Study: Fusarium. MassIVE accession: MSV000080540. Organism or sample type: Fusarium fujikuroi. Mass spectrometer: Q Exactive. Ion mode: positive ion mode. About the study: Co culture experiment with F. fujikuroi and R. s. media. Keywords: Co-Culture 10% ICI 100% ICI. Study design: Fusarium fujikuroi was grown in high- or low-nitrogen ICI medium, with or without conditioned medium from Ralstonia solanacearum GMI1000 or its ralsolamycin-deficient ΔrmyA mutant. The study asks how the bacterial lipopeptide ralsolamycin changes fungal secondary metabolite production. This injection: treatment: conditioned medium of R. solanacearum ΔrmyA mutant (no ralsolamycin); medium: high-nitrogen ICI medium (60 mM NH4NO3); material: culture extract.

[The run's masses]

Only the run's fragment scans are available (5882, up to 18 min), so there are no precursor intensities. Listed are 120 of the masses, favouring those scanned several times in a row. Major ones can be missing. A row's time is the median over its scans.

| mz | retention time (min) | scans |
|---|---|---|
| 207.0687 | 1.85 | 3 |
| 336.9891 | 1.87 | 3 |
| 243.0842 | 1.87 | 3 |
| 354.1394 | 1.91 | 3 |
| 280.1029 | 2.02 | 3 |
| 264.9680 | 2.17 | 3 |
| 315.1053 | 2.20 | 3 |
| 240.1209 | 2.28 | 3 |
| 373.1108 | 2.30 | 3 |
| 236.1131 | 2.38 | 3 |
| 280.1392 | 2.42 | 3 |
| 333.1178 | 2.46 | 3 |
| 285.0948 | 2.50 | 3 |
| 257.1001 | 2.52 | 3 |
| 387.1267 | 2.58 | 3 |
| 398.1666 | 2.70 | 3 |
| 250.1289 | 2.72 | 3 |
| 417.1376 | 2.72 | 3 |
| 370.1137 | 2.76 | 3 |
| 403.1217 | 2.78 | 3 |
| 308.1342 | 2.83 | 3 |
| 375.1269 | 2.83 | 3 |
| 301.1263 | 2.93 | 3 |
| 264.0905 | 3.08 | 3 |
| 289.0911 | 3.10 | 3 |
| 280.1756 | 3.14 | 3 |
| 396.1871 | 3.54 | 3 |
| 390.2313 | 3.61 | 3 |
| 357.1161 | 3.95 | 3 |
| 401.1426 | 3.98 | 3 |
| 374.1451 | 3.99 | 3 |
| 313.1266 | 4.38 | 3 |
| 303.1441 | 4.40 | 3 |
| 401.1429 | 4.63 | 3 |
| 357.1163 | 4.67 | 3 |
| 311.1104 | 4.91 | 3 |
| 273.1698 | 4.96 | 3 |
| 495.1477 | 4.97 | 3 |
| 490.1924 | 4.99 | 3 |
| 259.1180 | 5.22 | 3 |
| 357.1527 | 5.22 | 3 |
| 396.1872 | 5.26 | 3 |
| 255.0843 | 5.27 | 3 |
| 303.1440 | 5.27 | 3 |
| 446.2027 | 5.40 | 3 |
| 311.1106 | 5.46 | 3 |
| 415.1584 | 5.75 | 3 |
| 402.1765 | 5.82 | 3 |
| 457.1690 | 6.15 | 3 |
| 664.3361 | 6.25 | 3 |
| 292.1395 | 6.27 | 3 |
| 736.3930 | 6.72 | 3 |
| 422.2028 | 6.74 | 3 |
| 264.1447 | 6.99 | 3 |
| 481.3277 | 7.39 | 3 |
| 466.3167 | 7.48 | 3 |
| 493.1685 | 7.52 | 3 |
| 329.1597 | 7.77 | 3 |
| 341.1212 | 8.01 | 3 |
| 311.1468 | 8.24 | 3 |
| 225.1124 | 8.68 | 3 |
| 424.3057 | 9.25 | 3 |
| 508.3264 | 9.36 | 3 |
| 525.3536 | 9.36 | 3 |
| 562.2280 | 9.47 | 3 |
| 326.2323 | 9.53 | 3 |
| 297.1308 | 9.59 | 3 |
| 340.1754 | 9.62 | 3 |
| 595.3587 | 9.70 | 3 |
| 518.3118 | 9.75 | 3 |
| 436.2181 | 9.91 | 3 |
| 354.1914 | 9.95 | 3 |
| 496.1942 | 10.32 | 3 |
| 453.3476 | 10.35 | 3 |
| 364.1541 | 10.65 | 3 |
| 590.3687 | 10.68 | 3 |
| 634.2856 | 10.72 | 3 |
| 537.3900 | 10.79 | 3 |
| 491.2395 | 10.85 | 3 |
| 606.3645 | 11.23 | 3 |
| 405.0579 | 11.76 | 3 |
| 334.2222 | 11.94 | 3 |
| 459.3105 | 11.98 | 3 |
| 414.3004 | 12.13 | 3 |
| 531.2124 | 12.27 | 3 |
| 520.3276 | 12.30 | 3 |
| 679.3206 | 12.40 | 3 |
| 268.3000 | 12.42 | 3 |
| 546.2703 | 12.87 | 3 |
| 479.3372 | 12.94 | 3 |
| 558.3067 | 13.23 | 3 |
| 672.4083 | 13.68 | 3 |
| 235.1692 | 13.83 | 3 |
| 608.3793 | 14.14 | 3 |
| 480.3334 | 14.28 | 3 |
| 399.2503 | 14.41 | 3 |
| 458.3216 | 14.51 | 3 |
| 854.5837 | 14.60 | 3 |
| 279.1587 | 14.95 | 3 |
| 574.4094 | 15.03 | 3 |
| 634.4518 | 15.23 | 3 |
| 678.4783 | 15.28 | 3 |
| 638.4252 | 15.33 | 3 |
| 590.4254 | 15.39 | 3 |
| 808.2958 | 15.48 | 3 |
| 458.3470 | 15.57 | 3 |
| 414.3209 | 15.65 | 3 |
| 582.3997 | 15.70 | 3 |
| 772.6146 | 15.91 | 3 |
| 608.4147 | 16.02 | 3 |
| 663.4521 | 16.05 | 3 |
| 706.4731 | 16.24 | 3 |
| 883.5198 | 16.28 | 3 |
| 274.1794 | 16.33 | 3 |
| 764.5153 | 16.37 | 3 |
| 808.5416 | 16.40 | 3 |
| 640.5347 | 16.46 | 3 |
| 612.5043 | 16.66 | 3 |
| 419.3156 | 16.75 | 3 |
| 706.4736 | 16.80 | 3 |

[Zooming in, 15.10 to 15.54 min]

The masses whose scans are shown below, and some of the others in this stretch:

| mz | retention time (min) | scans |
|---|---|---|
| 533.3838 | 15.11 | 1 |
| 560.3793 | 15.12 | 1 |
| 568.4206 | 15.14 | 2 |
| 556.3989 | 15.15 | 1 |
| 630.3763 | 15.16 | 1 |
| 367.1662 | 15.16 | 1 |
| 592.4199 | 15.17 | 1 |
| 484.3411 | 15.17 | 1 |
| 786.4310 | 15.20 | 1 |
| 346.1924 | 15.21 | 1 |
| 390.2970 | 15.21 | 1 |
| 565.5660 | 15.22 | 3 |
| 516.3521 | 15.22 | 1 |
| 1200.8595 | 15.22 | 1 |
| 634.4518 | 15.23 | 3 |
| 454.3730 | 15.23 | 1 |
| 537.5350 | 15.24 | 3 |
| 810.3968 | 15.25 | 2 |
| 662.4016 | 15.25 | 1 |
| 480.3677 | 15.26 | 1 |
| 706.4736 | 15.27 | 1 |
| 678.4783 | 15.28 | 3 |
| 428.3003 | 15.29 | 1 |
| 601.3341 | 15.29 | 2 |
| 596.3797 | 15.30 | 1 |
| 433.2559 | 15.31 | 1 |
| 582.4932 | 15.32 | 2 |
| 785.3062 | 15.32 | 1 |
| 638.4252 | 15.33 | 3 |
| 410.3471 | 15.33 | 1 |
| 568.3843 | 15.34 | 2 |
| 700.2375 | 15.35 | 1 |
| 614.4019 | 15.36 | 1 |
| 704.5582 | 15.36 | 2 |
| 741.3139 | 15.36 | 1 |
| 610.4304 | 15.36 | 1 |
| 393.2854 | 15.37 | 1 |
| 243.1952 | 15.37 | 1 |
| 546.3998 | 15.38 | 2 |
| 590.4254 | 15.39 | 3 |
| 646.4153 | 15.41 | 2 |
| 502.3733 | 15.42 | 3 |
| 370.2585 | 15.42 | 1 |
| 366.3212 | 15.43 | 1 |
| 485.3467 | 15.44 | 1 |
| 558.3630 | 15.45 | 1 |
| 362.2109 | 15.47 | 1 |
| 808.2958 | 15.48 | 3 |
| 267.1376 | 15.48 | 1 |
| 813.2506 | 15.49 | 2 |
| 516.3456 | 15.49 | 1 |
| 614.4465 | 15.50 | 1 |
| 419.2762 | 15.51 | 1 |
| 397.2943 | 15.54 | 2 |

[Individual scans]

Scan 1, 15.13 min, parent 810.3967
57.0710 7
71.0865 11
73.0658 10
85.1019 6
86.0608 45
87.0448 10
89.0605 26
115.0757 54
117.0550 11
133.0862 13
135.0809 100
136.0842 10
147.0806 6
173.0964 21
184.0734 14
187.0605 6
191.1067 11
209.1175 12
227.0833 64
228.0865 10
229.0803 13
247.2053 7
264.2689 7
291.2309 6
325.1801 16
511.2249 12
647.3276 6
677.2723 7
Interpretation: Small ions: 117.0550 C5H9O3+, 89.0605 C4H9O2+, 87.0448 C4H7O2+, 86.0608 C4H8NO+, 85.1019 C6H13+, 73.0658 C4H9O+, 71.0865 C5H11+, 57.0710 C4H9+. Possible markers: 89.0605 (polyethylene glycol unit).

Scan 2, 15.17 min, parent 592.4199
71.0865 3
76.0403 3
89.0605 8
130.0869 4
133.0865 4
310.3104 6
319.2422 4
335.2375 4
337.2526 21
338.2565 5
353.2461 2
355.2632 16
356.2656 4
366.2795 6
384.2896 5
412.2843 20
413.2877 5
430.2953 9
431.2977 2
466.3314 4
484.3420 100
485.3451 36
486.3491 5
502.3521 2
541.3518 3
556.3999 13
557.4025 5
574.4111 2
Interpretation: Best ion formula, uncertain: C34H58NO7+.
Peak assignments:
- 556.3999 C34H54NO5+ loss of 2 H2O
- 484.3420 C27H48O7+•
- 430.2953 C26H40NO4+ loss of C8H18O3
- 412.2843 C23H40O6+•
- 384.2896 C25H38NO2+
- 355.2632 C24H35O2+
- 310.3104 C20H40NO+

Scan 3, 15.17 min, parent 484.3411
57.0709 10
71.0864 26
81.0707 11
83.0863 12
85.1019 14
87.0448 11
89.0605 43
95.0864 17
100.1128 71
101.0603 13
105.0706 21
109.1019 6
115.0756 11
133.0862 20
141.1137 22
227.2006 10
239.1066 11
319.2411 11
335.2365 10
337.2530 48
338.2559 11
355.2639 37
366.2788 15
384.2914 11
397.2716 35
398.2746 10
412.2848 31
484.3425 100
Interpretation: Best ion formula, uncertain: C30H46NO4+. Another ion of the same compound would help confirm this.
Peak assignments:
- 484.3425 precursor
- 412.2848 C26H38NO3+ loss of C4H8O
- 384.2914 C25H38NO2+ loss of C5H8O2
- 366.2788 C25H36NO+ loss of C5H10O3
- 355.2639 C24H35O2+ loss of C6H11NO2
- 337.2530 C24H33O+ loss of C6H13NO3
- 335.2365 C24H31O+ loss of C6H15NO3
- 239.1066 C16H15O2+
- 227.2006 C14H27O2+
- 115.0756 C6H11O2+
- 109.1019 C8H13+
- 105.0706 C8H9+
- 101.0603 C5H9O2+
- 100.1128 C6H14N+
- 95.0864 C7H11+
- 87.0448 C4H7O2+
- 85.1019 C6H13+
- 83.0863 C6H11+
- 81.0707 C6H9+
- 71.0864 C5H11+
- 57.0709 C4H9+

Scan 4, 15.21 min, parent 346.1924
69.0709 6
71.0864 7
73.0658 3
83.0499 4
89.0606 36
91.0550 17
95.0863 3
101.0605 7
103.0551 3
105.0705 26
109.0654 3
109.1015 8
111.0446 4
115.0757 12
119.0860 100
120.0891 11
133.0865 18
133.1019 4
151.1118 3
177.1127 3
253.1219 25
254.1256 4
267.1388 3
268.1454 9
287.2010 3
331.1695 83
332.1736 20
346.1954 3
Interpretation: Best ion formula, uncertain: C22H24N3O+.
Peak assignments:
- 346.1954 precursor
- 331.1695 C21H21N3O+•
- 268.1454 C16H18N3O+ loss of C6H6
- 253.1219 C15H15N3O+•
- 119.0860 C9H11+
- 109.1015 C8H13+
- 105.0705 C8H9+
- 91.0550 C7H7+
- 71.0864 C5H11+
- 69.0709 C5H9+

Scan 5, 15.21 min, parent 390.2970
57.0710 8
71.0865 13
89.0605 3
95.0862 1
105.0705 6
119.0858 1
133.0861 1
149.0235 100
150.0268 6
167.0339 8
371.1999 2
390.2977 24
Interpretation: The ion is C22H41NNaO3+. Another ion of the same compound would help confirm this.

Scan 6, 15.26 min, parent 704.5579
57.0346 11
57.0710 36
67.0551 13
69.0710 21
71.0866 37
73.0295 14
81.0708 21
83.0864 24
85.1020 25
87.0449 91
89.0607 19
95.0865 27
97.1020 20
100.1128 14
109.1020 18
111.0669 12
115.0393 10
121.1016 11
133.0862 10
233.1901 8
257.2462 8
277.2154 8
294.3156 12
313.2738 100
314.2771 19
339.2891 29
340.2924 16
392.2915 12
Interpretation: Probably PE O-34:1, C39H78NO7P, as [M+H]+.
Peak assignments:
- 392.2915 C20H43NO4P+
- 339.2891 C21H39O3+
- 313.2738 C19H37O3+
- 294.3156 C20H40N+
- 277.2154 C18H29O2+
- 233.1901 C16H25O+
- 121.1016 C9H13+
- 115.0393 C5H7O3+
- 109.1020 C8H13+
- 100.1128 C6H14N+
- 97.1020 C7H13+
- 95.0865 C7H11+
- 87.0449 C4H7O2+
- 85.1020 C6H13+
- 83.0864 C6H11+
- 81.0708 C6H9+
- 73.0295 C3H5O2+
- 71.0866 C5H11+
- 69.0710 C5H9+
- 67.0551 C5H7+
- 57.0710 C4H9+
- 57.0346 C3H5O+

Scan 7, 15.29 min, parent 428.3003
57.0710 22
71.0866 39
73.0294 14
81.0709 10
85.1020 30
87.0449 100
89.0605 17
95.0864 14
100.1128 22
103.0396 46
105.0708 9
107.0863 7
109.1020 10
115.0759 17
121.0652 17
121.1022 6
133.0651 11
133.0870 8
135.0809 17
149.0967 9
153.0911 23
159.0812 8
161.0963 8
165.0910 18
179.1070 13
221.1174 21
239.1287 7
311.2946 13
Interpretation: The ion is C23H42NO6+.
Peak assignments:
- 311.2946 C20H39O2+ loss of C3H3NO4
- 239.1287 C13H19O4+ loss of C10H23NO2
- 221.1174 C13H17O3+
- 179.1070 C11H15O2+
- 165.0910 C10H13O2+
- 161.0963 C11H13O+
- 159.0812 C11H11O+
- 153.0911 C9H13O2+
- 149.0967 C10H13O+
- 135.0809 C9H11O+
- 133.0651 C9H9O+
- 121.1022 C9H13+
- 121.0652 C8H9O+
- 115.0759 C6H11O2+
- 109.1020 C8H13+
- 107.0863 C8H11+
- 105.0708 C8H9+
- 103.0396 C4H7O3+
- 95.0864 C7H11+
- 87.0449 C4H7O2+
- 85.1020 C6H13+
- 81.0709 C6H9+
- 73.0294 C3H5O2+
- 71.0866 C5H11+
- 57.0710 C4H9+

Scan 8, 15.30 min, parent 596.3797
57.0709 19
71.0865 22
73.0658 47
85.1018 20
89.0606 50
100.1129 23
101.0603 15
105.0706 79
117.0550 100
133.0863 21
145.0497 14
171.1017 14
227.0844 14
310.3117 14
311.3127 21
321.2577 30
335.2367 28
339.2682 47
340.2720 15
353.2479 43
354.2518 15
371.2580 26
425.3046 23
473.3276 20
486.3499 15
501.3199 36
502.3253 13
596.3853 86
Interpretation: Best ion formula, uncertain: C32H54NO9+.
Peak assignments:
- 596.3853 precursor
- 501.3199 C30H45O6+
- 473.3276 C29H45O5+ loss of C3H9NO4
- 371.2580 C24H35O3+
- 339.2682 C24H35O+
- 321.2577 C24H33+
- 310.3117 C20H40NO+
- 171.1017 C9H15O3+
- 145.0497 C6H9O4+
- 117.0550 C5H9O3+
- 105.0706 C8H9+
- 101.0603 C5H9O2+
- 100.1129 C6H14N+
- 85.1018 C6H13+
- 73.0658 C4H9O+
- 71.0865 C5H11+
- 57.0709 C4H9+

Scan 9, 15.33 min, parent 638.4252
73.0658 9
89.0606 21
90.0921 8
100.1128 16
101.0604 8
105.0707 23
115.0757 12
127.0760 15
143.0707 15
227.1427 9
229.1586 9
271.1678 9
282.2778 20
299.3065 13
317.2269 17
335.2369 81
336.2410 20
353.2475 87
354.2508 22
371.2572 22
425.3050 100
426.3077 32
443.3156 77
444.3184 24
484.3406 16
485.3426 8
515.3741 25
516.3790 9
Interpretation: Small ions: 105.0707 C8H9+, 101.0604 C5H9O2+, 100.1128 C6H14N+, 90.0921 C4H12NO+, 89.0606 C4H9O2+, 73.0658 C4H9O+. Possible markers: 89.0606 (polyethylene glycol unit).

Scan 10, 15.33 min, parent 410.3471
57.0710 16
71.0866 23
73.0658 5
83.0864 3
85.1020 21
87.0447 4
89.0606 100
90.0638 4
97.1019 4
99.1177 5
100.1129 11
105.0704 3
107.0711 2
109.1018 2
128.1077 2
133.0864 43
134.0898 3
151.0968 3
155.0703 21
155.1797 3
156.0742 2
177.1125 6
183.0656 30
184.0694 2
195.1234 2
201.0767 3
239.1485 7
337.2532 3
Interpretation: Ion C21H48NO6+, likely [M+NH4]+ of C21H44O6; structure open. Likely class: Organooxygen compounds.
Peak assignments:
- 239.1485 C10H23O6+ loss of C11H25N
- 155.0703 C8H11O3+
- 99.1177 C7H15+
- 85.1020 C6H13+
- 73.0658 C4H9O+
- 71.0866 C5H11+
- 57.0710 C4H9+
Possible structures for C21H44O6 [M+NH4]+ (probability):
- 2-[2-[2-[2-(2-undecoxyethoxy)ethoxy]ethoxy]ethoxy]ethanol, CCCCCCCCCCCOCCOCCOCCOCCOCCO, p=0.44
- CCCCCCCC(C)CCOCCOCCOCCOCCOCCO, p=0.07
- CCCCCCC(C)CCCOCCOCCOCCOCCOCCO, p=0.05
- CCCCCCCCC(C)COCCOCCOCCOCCOCCO, p=0.05
- CC(C)CCCCCCCCOCCOCCOCCOCCOCCO, p=0.04
- something else, p=0.35

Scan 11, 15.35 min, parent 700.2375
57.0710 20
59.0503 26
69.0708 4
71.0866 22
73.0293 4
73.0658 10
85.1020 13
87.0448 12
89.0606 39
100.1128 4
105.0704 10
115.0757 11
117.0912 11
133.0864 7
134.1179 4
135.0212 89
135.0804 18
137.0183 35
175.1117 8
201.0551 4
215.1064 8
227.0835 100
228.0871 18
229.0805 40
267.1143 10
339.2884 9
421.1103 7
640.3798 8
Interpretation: Small ions: 105.0704 C8H9+, 89.0606 C4H9O2+, 87.0448 C4H7O2+, 85.1020 C6H13+, 73.0658 C4H9O+, 71.0866 C5H11+, 59.0503 C3H7O+, 57.0710 C4H9+. Possible markers: 89.0606 (polyethylene glycol unit).

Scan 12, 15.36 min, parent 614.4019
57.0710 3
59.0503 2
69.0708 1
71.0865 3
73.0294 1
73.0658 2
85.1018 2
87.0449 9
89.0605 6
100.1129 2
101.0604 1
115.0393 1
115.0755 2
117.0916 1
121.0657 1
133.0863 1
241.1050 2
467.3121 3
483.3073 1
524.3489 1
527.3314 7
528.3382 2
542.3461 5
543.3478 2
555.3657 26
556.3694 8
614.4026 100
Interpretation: Best ion formula, uncertain: C34H57NNaO7+. Another ion of the same compound would help confirm this.
Peak assignments:
- 614.4026 precursor
- 555.3657 C32H52NaO6+ loss of C2H5NO
- 467.3121 C28H44NaO4+ loss of C6H13NO3
- 241.1050 C10H18NaO5+
- 117.0916 C6H13O2+
- 115.0755 C6H11O2+
- 100.1129 C6H14N+
- 87.0449 C4H7O2+
- 85.1018 C6H13+
- 73.0658 C4H9O+
- 71.0865 C5H11+
- 59.0503 C3H7O+
- 57.0710 C4H9+

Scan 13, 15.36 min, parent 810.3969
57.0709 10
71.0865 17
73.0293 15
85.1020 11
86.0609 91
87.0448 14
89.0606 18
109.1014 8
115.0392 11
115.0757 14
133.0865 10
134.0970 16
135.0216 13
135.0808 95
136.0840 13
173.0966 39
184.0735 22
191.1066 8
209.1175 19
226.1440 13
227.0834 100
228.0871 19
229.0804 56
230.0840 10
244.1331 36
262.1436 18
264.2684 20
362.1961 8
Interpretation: Small ions: 134.0970 C9H12N+, 115.0392 C5H7O3+, 109.1014 C8H13+, 89.0606 C4H9O2+, 87.0448 C4H7O2+, 86.0609 C4H8NO+, 85.1020 C6H13+, 73.0293 C3H5O2+, 71.0865 C5H11+, 57.0709 C4H9+. Possible markers: 89.0606 (polyethylene glycol unit).

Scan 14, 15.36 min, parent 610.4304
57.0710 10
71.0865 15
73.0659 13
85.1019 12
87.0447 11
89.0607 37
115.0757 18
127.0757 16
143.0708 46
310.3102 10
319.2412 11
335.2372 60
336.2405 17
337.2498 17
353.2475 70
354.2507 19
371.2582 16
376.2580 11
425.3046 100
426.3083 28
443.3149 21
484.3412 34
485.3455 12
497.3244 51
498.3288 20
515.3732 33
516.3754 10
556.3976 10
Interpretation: Small ions: 89.0607 C4H9O2+, 87.0447 C4H7O2+, 85.1019 C6H13+, 73.0659 C4H9O+, 71.0865 C5H11+, 57.0710 C4H9+. Possible markers: 89.0607 (polyethylene glycol unit).

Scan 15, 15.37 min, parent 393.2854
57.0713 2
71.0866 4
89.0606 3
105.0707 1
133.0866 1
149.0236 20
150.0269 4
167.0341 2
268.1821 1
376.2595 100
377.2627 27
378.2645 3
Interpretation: Best ion formula, uncertain: C21H37N4O3+.
Peak assignments:
- 376.2595 C21H34N3O3+ loss of NH3
- 149.0236 C8H5O3+
Possible structures for C21H33N3O3 [M+NH4]+ (probability):
- CC(C)(C)C(=O)Nc1cc(NC(=O)C(C)(C)C)cc(NC(=O)C(C)(C)C)c1, p=0.25
- something else, p=0.75

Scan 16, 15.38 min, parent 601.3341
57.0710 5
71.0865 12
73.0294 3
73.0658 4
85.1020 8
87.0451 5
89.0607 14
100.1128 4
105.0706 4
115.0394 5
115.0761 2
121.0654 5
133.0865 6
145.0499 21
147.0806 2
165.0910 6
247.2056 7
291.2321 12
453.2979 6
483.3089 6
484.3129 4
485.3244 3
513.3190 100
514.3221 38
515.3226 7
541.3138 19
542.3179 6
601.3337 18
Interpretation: Losses from the precursor: C2H4O2 to 541.3138. Small ions: 89.0607 C4H9O2+, 85.1020 C6H13+, 71.0865 C5H11+, 57.0710 C4H9+.

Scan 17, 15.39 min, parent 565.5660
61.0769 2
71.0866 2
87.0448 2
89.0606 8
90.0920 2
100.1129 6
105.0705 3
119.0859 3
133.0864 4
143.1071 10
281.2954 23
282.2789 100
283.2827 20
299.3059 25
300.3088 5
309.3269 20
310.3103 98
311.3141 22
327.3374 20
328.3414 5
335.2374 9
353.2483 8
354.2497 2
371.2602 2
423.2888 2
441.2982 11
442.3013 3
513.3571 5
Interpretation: [M+H]+ of C36H72N2O2; probably N-[2-(hexadecanoylamino)ethyl]octadecanamide, CCCCCCCCCCCCCCCCCC(=O)NCCNC(=O)CCCCCCCCCCCCCCC or a near isomer.
Peak assignments:
- 327.3374 C20H43N2O+
- 310.3103 C20H40NO+
- 309.3269 C20H41N2+
- 299.3059 C18H39N2O+
- 282.2789 C18H36NO+
- 281.2954 C18H37N2+
- 143.1071 C8H15O2+
- 100.1129 C6H14N+

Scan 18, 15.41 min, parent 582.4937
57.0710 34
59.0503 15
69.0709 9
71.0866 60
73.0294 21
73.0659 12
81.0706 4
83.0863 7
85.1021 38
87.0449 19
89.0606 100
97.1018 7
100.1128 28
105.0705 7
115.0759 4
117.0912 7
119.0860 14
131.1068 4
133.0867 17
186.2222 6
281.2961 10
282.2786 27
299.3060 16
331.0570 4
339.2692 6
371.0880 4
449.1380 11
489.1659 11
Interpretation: Best ion formula, uncertain: C31H68NO8+.
Peak assignments:
- 282.2786 C18H36NO+
- 186.2222 C12H28N+
- 119.0860 C9H11+
- 117.0912 C6H13O2+
- 105.0705 C8H9+
- 97.1018 C7H13+
- 87.0449 C4H7O2+
- 85.1021 C6H13+
- 83.0863 C6H11+
- 73.0659 C4H9O+
- 73.0294 C3H5O2+
- 71.0866 C5H11+
- 69.0709 C5H9+
- 59.0503 C3H7O+
- 57.0710 C4H9+

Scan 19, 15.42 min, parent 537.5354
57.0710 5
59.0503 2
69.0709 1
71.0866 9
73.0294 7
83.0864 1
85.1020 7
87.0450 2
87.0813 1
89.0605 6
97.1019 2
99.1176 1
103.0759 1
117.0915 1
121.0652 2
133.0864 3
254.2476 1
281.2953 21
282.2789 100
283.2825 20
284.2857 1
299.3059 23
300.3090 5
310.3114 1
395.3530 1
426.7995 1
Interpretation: Tentatively N-[2-(hexadecanoylamino)ethyl]hexadecanamide, CCCCCCCCCCCCCCCC(=O)NCCNC(=O)CCCCCCCCCCCCCCC or a related isomer (C34H68N2O2, [M+H]+).
Peak assignments:
- 299.3059 C18H39N2O+
- 282.2789 C18H36NO+
- 281.2953 C18H37N2+
- 85.1020 C6H13+
- 73.0294 C3H5O2+
- 71.0866 C5H11+
- 57.0710 C4H9+

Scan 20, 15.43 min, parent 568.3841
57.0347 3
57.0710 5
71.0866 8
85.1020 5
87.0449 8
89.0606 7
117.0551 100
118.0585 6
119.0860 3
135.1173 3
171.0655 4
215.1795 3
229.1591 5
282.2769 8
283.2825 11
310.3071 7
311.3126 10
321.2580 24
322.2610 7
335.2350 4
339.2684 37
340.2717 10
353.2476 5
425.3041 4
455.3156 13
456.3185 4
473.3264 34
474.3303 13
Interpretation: Best ion formula, uncertain: C29H55NNaO8+. Another ion of the same compound would help confirm this.
Peak assignments:
- 229.1591 C16H21O+
- 117.0551 C5H9O3+
- 87.0449 C4H7O2+
- 85.1020 C6H13+
- 71.0866 C5H11+
- 57.0710 C4H9+

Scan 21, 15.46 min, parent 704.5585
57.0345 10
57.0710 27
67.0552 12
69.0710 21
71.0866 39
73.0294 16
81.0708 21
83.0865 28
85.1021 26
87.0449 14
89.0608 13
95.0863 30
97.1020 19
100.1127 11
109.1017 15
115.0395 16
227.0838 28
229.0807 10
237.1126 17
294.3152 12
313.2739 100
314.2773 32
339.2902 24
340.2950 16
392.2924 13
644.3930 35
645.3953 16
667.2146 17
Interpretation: Probably PE O-34:1, C39H78NO7P, as [M+H]+.
Peak assignments:
- 392.2924 C20H43NO4P+
- 339.2902 C21H39O3+
- 313.2739 C19H37O3+
- 294.3152 C20H40N+
- 237.1126 C13H17O4+
- 227.0838 C11H16O3P+
- 115.0395 C5H7O3+
- 109.1017 C8H13+
- 100.1127 C6H14N+
- 97.1020 C7H13+
- 95.0863 C7H11+
- 87.0449 C4H7O2+
- 85.1021 C6H13+
- 83.0865 C6H11+
- 81.0708 C6H9+
- 73.0294 C3H5O2+
- 71.0866 C5H11+
- 69.0710 C5H9+
- 67.0552 C5H7+
- 57.0710 C4H9+
- 57.0345 C3H5O+

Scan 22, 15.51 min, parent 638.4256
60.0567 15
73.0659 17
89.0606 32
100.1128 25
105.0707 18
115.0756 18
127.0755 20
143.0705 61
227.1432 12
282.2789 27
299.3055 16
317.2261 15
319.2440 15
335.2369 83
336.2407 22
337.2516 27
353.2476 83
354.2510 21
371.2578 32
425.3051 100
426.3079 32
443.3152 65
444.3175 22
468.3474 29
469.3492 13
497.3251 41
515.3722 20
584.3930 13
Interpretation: Small ions: 105.0707 C8H9+, 100.1128 C6H14N+, 89.0606 C4H9O2+, 73.0659 C4H9O+. Possible markers: 89.0606 (polyethylene glycol unit).

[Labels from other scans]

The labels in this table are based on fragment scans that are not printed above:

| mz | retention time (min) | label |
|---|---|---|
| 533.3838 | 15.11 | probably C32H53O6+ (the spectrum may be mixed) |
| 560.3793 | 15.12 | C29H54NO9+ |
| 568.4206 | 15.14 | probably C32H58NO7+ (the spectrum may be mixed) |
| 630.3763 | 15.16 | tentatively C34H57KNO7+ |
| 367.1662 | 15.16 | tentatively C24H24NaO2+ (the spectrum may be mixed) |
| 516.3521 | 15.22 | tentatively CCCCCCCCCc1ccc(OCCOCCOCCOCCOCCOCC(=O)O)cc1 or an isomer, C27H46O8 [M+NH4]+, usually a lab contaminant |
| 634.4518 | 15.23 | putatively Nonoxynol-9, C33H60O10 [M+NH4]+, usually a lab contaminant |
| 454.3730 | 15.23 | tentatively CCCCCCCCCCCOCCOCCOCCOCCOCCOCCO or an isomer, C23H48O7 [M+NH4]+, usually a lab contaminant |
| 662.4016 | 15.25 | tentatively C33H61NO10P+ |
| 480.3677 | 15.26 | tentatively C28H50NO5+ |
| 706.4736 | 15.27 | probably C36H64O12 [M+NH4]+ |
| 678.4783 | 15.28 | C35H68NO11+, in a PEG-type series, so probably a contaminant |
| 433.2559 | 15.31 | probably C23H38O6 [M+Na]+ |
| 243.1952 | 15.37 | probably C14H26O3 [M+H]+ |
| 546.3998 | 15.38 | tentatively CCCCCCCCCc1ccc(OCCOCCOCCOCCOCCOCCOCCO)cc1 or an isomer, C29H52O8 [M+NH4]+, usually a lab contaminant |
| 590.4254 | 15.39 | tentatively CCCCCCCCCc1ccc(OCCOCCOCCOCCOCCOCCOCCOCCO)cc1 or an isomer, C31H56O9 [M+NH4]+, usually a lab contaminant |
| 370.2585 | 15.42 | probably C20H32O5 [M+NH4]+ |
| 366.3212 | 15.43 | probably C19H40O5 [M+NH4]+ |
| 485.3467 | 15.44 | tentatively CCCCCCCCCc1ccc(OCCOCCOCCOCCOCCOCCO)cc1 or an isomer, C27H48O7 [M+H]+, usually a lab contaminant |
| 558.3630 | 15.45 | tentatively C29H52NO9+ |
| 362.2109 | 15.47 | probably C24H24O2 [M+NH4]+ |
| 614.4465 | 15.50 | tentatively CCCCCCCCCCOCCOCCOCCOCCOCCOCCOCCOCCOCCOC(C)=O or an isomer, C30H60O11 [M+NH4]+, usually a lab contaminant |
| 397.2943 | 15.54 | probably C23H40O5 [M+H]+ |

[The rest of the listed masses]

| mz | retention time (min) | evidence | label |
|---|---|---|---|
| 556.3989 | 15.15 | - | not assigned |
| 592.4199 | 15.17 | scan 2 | tentatively C34H58NO7+ |
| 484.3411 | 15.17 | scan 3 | tentatively C30H46NO4+ |
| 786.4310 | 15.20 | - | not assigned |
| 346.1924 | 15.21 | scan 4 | tentatively C22H24N3O+ |
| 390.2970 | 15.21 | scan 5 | probably C22H41NNaO3+ |
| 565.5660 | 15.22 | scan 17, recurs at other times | likely N-[2-(hexadecanoylamino)ethyl]octadecanamide or an isomer, C36H72N2O2 [M+H]+, usually a lab contaminant (perhaps background, or a peak's tail) |
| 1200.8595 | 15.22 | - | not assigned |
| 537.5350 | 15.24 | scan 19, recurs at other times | tentatively N-[2-(hexadecanoylamino)ethyl]hexadecanamide or an isomer, C34H68N2O2 [M+H]+, usually a lab contaminant (perhaps background, or a peak's tail) |
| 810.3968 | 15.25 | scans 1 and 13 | not assigned |
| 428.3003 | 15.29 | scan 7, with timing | probably [M+NH4]+ of the molecule that gives 433.2559 (C23H38O6) |
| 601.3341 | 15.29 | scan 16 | not assigned |
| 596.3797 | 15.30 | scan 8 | tentatively C32H54NO9+ |
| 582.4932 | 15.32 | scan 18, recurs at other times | tentatively C31H68NO8+ (perhaps background, or a peak's tail) |
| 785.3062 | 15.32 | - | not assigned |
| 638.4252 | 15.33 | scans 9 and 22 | not assigned |
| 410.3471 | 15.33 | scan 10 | probably C21H44O6 [M+NH4]+ |
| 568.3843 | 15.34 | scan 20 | tentatively C29H55NNaO8+ |
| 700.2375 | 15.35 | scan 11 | not assigned |
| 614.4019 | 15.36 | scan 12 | tentatively C34H57NNaO7+ |
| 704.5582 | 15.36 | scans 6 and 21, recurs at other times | likely PE O-34:1, C39H78NO7P [M+H]+ (perhaps background, or a peak's tail) |
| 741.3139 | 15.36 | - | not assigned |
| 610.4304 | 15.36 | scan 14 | not assigned |
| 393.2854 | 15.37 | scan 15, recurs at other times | tentatively C21H37N4O3+ (perhaps background, or a peak's tail) |
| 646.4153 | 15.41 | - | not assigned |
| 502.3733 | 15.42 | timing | probably [M+NH4]+ of the molecule that gives 485.3467 (tentatively CCCCCCCCCc1ccc(OCCOCCOCCOCCOCCOCCO)cc1 or an isomer), usually a lab contaminant |
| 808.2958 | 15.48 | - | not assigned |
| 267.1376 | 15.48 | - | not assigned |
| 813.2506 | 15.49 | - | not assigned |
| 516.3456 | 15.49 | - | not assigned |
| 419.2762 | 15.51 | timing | probably [M+Na]+ of the molecule that gives 397.2943 (C23H40O5) |

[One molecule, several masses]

- At 15.31 min, 2 masses probably come from one molecule, C23H38O6: 433.2559 [M+Na]+ and 428.3003 [M+NH4]+.
- At 15.44 min, 2 masses probably come from one molecule, tentatively CCCCCCCCCc1ccc(OCCOCCOCCOCCOCCOCCO)cc1 or an isomer (C27H48O7), usually a lab contaminant: 485.3467 [M+H]+ and 502.3733 [M+NH4]+.
- At 15.54 min, 2 masses probably come from one molecule, C23H40O5: 397.2943 [M+H]+ and 419.2762 [M+Na]+.